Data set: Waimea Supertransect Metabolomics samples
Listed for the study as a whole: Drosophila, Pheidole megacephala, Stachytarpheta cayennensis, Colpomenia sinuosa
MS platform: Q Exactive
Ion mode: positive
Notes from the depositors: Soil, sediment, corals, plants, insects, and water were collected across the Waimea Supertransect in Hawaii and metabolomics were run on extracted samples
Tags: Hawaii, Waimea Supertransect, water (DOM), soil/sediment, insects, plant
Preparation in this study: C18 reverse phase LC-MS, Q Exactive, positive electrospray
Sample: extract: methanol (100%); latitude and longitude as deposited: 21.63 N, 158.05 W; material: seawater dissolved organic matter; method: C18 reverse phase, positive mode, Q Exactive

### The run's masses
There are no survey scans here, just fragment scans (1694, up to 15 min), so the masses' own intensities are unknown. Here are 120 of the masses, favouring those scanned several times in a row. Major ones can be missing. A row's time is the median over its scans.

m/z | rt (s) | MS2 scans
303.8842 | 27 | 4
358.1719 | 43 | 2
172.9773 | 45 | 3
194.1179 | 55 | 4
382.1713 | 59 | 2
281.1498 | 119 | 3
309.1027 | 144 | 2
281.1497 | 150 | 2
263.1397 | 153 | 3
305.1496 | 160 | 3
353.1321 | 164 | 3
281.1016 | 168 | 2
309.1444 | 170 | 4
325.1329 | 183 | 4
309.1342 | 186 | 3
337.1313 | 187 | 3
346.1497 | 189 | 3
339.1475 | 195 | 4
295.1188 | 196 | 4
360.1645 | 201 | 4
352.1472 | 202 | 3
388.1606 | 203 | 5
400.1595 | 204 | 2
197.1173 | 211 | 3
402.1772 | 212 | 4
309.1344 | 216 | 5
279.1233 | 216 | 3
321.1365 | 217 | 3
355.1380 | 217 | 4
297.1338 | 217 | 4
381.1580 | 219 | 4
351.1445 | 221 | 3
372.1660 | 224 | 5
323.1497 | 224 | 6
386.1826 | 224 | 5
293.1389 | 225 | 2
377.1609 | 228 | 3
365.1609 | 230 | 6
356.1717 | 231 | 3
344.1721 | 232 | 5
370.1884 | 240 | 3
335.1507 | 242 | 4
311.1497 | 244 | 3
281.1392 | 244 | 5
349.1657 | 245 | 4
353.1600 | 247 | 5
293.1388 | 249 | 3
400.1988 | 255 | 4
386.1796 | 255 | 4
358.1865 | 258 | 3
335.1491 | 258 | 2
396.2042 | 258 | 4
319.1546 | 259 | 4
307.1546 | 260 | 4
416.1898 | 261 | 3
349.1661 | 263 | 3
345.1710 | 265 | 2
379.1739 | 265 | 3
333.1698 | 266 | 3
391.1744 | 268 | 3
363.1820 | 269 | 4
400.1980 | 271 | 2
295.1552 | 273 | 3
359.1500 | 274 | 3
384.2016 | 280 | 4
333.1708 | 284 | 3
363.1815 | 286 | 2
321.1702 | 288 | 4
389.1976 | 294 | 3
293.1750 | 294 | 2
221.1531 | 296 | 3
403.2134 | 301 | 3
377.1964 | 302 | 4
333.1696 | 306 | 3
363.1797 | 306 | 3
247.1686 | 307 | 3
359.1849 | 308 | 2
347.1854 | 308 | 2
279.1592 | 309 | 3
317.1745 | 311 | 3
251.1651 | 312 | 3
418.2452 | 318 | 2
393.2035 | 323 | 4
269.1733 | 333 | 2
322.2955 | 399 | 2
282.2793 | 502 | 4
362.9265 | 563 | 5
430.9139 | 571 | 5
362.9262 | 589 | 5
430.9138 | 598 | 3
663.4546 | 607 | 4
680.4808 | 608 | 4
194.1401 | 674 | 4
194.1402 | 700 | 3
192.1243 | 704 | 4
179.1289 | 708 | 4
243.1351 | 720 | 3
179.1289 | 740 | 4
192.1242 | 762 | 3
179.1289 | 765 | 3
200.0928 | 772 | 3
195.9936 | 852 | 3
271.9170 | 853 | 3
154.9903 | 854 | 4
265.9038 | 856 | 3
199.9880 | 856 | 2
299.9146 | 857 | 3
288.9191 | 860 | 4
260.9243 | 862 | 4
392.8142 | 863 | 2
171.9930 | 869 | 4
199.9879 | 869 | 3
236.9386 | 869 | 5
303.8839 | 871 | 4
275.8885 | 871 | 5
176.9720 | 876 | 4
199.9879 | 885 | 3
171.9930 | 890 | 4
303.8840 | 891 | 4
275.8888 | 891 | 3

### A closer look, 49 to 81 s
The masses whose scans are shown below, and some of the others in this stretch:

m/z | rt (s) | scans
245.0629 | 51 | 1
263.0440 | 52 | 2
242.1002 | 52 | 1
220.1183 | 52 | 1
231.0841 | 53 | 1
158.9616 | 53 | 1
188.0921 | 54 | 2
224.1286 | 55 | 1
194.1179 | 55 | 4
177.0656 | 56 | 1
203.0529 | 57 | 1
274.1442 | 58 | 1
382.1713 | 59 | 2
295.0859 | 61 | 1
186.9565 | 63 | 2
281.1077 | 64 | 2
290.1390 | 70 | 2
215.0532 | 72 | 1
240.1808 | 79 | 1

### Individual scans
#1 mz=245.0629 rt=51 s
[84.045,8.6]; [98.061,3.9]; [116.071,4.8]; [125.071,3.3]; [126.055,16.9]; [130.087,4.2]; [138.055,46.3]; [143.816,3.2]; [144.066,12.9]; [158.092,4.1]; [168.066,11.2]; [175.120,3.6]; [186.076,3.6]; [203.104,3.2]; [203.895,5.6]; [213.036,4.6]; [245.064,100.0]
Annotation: No annotation.

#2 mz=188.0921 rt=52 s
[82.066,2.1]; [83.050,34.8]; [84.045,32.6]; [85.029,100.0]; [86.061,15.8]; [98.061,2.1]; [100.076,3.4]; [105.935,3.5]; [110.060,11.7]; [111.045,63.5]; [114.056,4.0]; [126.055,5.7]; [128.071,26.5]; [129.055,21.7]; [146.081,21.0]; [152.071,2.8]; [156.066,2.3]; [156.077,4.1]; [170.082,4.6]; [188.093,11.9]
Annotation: Ion formula C8H14NO4+; adduct and structure open. Possibly formed in the source.
Peak formulas, by exact mass: 83.050 C5H7O+; 84.045 C4H6NO+; 85.029 C4H5O2+; 86.061 C4H8NO+; 110.060 C6H8NO+; 111.045 C6H7O2+; 126.055 C6H8NO2+; 128.071 C6H10NO2+; 129.055 C6H9O3+; 146.081 C6H12NO3+; 170.082 C8H12NO3+; 188.093 C8H14NO4+ (precursor)

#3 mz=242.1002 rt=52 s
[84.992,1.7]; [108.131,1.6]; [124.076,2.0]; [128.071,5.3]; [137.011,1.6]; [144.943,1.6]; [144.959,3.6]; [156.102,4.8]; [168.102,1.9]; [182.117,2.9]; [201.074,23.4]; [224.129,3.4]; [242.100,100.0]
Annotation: Best ion formula, uncertain: C9H17NNaO5+. A better scan would help confirm this.
Peak formulas, by exact mass: 84.992 C3HO3+; 124.076 C7H10NO+; 128.071 C6H10NO2+; 156.102 C8H14NO2+; 168.102 C9H14NO2+; 201.074 C7H14NaO5+; 242.100 C9H17NNaO5+ (precursor)

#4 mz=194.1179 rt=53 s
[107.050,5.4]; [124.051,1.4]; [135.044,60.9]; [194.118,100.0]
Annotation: Ion formula C11H16NO2+; adduct and structure open.
Peak formulas, by exact mass: 107.050 C7H7O+; 135.044 C8H7O2+; 194.118 C11H16NO2+ (precursor)

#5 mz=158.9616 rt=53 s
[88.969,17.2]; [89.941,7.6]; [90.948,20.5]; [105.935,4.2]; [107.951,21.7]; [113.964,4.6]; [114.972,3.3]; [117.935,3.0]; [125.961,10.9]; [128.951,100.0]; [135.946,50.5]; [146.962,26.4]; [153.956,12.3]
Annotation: Likely salt cluster ion.

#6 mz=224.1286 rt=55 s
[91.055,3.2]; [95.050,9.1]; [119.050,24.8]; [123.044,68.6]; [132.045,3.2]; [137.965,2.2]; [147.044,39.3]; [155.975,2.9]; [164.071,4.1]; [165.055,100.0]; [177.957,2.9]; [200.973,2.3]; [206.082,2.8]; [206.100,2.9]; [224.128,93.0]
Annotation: [M]+ of C12H18NO3; best candidate, uncertain: tyrosine betaine, C[N+](C)(C)C(Cc1ccc(O)cc1)C(=O)O.
Possible structures for C12H18NO3 [M]+ (probability): 0.70 tyrosine betaine, C[N+](C)(C)C(Cc1ccc(O)cc1)C(=O)O; 0.30 other
Peak formulas, by exact mass: 95.050 C6H7O+; 119.050 C8H7O+; 123.044 C7H7O2+; 147.044 C9H7O2+; 164.071 C9H10NO2+; 165.055 C9H9O3+; 224.128 C12H18NO3+ (precursor)

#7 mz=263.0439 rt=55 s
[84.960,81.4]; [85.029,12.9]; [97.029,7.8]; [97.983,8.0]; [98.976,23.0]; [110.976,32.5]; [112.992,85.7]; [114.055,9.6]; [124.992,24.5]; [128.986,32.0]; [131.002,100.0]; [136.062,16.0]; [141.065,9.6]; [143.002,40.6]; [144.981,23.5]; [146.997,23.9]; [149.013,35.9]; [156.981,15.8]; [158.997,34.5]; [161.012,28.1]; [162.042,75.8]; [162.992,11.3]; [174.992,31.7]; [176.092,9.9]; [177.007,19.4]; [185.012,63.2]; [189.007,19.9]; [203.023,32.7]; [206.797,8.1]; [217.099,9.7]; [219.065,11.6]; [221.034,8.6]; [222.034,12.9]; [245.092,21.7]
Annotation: Mass differences fit C2H4O2 to 203.023, C5H8O4 to 131.002. Low-mass fragments fit 114.055 C5H8NO2+, 97.029 C5H5O2+, 85.029 C4H5O2+.

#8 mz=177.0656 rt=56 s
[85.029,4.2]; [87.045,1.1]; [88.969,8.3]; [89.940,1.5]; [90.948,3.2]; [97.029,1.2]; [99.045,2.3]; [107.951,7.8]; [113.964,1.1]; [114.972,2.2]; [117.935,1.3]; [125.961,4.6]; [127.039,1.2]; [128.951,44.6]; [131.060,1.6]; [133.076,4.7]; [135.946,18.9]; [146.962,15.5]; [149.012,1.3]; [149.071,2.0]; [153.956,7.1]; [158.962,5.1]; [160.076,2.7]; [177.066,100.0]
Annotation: Mass differences fit CO2 to 133.076. Low-mass fragments fit 133.076 C8H9N2+, 99.045 C5H7O2+, 85.029 C4H5O2+.

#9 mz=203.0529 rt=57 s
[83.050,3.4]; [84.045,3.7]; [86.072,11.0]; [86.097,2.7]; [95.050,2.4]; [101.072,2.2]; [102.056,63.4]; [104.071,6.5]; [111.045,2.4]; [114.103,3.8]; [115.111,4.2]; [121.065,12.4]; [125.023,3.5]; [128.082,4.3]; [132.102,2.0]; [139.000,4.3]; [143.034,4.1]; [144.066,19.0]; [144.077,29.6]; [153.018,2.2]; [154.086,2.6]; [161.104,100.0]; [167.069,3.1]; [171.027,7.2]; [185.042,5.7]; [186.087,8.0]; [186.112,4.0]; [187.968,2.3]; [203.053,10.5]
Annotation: Best ion formula, uncertain: C6H12NaO6+. Possibly formed in the source. Much of the strong signal is not assigned to this ion.

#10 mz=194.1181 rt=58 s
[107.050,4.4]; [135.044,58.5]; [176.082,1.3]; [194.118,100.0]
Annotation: Ion formula C11H16NO2+; adduct and structure open.
Peak formulas, by exact mass: 107.050 C7H7O+; 135.044 C8H7O2+; 194.118 C11H16NO2+ (precursor)

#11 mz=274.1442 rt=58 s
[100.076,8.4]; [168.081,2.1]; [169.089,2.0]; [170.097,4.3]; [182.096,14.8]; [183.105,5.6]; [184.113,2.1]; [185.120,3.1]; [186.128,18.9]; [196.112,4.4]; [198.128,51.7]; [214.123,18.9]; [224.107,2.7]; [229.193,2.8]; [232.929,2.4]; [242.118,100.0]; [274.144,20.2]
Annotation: Likely beta-ERYTHROIDINE, COC1C=CC2=CCN3CCC4=C(CC(=O)OC4)C23C1 (C16H19NO3, [M+H]+).
Possible structures for C16H19NO3 [M+H]+ (probability): 0.72 beta-ERYTHROIDINE, COC1C=CC2=CCN3CCC4=C(CC(=O)OC4)C23C1; 0.28 other
Peak formulas, by exact mass: 100.076 C5H10NO+; 170.097 C12H12N+; 182.096 C13H12N+; 186.128 C13H16N+; 196.112 C14H14N+; 198.128 C14H16N+; 214.123 C14H16NO+; 242.118 C15H16NO2+; 274.144 C16H20NO3+ (precursor)

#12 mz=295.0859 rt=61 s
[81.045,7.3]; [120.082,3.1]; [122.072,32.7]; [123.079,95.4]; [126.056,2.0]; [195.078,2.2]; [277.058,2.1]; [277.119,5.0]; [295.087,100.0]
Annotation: Ion C12H15N4O3S+, likely [M+H]+ of C12H14N4O3S; structure open.
Possible structures for C12H14N4O3S [M+H]+ (probability): 0.14 Cc1ncc(Cn2c(C)c(CC(=O)O)sc2=O)c(N)n1 (in silico); 0.03 Cc1ncc(C[n+]2csc(C(O)C(=O)[O-])c2C)c(N)n1 (in silico); 0.83 other
Peak formulas, by exact mass: 81.045 C4H5N2+; 122.072 C6H8N3+; 123.079 C6H9N3+•; 295.087 C12H15N4O3S+ (precursor)

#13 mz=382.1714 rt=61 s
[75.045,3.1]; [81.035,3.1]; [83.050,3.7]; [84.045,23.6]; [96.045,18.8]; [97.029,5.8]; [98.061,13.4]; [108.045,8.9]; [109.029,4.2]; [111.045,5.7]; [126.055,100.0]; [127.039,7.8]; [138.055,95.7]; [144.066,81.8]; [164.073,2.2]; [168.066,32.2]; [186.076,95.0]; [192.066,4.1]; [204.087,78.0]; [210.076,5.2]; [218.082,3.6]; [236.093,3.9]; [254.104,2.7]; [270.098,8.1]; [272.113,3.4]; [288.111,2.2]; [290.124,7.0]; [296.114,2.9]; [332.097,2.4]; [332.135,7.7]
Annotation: Ion C15H28NO10+, likely [M+H]+ of C15H27NO10; structure open.
Peak formulas, by exact mass: 84.045 C4H6NO+; 96.045 C5H6NO+; 97.029 C5H5O2+; 98.061 C5H8NO+; 108.045 C6H6NO+; 109.029 C6H5O2+; 111.045 C6H7O2+; 126.055 C6H8NO2+; 127.039 C6H7O3+; 138.055 C7H8NO2+; 144.066 C6H10NO3+; 168.066 C8H10NO3+; 186.076 C8H12NO4+; 192.066 C10H10NO3+; 204.087 C8H14NO5+; 210.076 C10H12NO4+; 270.098 C12H16NO6+; 290.124 C12H20NO7+; 332.135 C14H22NO8+

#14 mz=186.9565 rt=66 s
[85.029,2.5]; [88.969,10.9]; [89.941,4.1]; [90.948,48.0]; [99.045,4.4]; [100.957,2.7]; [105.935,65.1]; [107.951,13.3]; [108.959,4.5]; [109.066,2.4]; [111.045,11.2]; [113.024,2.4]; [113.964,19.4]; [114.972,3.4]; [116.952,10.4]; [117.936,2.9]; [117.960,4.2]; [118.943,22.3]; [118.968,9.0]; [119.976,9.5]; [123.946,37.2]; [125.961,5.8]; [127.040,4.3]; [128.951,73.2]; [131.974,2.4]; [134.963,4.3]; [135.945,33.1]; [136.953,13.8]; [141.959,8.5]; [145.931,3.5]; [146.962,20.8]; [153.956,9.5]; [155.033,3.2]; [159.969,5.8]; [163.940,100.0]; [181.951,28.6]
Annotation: Likely inorganic or metal-containing ion.

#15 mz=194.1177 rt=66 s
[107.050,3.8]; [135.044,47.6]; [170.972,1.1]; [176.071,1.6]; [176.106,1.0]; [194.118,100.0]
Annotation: Ion formula C11H16NO2+; adduct and structure open.
Peak formulas, by exact mass: 107.050 C7H7O+; 135.044 C8H7O2+; 194.118 C11H16NO2+ (precursor)

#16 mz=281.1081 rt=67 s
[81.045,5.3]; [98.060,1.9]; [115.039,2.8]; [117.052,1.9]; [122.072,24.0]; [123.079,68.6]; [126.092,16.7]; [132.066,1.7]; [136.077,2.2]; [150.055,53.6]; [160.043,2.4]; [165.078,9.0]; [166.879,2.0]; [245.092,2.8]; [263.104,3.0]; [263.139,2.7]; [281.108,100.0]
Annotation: Best ion formula, uncertain: C12H17N4O2S+. A better scan would help confirm this.
Possible structures (probability): 0.23 Cc1ncc(Cn2c(C)c(CCO)sc2=O)c(N)n1 as [M+H]+; 0.06 Cc1ncc(C[n+]2csc(C(O)CO)c2C)c(N)n1 as [M]+; 0.71 other
Peak formulas, by exact mass: 81.045 C4H5N2+; 122.072 C6H8N3+; 123.079 C6H9N3+•; 126.092 C7H12NO+; 150.055 C8H8NO2+; 165.078 C7H9N4O+; 281.108 C12H17N4O2S+ (precursor)

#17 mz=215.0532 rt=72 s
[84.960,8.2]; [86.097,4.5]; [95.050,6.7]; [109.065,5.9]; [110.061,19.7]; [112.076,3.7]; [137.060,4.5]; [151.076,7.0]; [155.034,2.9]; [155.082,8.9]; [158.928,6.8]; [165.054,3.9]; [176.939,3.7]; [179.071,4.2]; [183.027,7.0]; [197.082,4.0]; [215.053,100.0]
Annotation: Mass differences fit CH4O to 183.027. Low-mass fragments fit 110.061 C6H8NO+.

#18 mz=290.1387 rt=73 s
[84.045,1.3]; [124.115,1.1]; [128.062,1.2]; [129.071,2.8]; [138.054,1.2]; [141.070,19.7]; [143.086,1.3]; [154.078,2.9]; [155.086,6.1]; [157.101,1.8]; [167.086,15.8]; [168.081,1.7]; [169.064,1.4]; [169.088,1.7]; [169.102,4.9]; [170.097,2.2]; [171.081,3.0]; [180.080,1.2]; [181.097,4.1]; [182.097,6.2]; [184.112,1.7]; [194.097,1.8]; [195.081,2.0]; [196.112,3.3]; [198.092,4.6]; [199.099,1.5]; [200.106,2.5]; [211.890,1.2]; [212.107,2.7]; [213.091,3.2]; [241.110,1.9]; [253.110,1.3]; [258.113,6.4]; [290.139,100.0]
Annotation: Ion formula C16H20NO4+; adduct and structure open.
Peak formulas, by exact mass: 84.045 C4H6NO+; 129.071 C10H9+; 141.070 C11H9+; 143.086 C11H11+; 154.078 C12H10+•; 155.086 C12H11+; 157.101 C12H13+; 167.086 C13H11+; 168.081 C12H10N+; 169.102 C13H13+; 170.097 C12H12N+; 171.081 C12H11O+; 182.097 C13H12N+; 194.097 C14H12N+; 195.081 C14H11O+; 196.112 C14H14N+; 198.092 C13H12NO+; 212.107 C14H14NO+; 213.091 C14H13O2+; 258.113 C15H16NO3+; 290.139 C16H20NO4+ (precursor)

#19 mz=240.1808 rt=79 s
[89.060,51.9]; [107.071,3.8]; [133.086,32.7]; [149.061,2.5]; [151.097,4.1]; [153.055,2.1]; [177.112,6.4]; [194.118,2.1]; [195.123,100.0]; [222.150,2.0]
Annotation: Likely 3,6,9,12-Tetraoxatetradecan-1-ol, CCOCCOCCOCCOCCO (C10H22O5, [M+NH4]+).
Possible structures for C10H22O5 [M+NH4]+ (probability): 0.73 3,6,9,12-Tetraoxatetradecan-1-ol, CCOCCOCCOCCOCCO; 0.27 other
Peak formulas, by exact mass: 89.060 C4H9O2+; 151.097 C6H15O4+ from *OCCOCCOCCO; 177.112 C8H17O4+; 195.123 C8H19O5+

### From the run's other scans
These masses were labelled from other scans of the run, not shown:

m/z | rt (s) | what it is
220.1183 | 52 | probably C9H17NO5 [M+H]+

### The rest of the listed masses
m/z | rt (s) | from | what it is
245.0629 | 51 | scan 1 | unknown
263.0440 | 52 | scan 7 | unknown
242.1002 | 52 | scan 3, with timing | probably [M+Na]+ of the molecule that gives 220.1183 (C9H17NO5)
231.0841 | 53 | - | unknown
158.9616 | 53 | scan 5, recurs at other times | probably a salt cluster ion (perhaps background, or a peak's tail)
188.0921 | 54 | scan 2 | C8H14NO4+
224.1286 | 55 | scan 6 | tentatively tyrosine betaine, C12H18NO3 [M]+
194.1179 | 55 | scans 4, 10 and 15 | C11H16NO2+
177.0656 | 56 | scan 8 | unknown
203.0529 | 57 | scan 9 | tentatively C6H12NaO6+ (the spectrum may be mixed)
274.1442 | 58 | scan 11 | likely beta-ERYTHROIDINE, C16H19NO3 [M+H]+
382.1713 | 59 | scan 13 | probably C15H27NO10 [M+H]+
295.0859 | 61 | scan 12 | probably C12H14N4O3S [M+H]+
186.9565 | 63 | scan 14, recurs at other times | probably an inorganic or metal-containing ion (perhaps background, or a peak's tail)
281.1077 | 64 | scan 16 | tentatively C12H17N4O2S+
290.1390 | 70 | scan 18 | C16H20NO4+
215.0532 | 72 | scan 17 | unknown
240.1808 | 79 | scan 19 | likely 3,6,9,12-Tetraoxatetradecan-1-ol, C10H22O5 [M+NH4]+, usually a lab contaminant

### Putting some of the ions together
- At 52 s, 2 masses probably come from one molecule, C9H17NO5: 220.1183 [M+H]+ and 242.1002 [M+Na]+.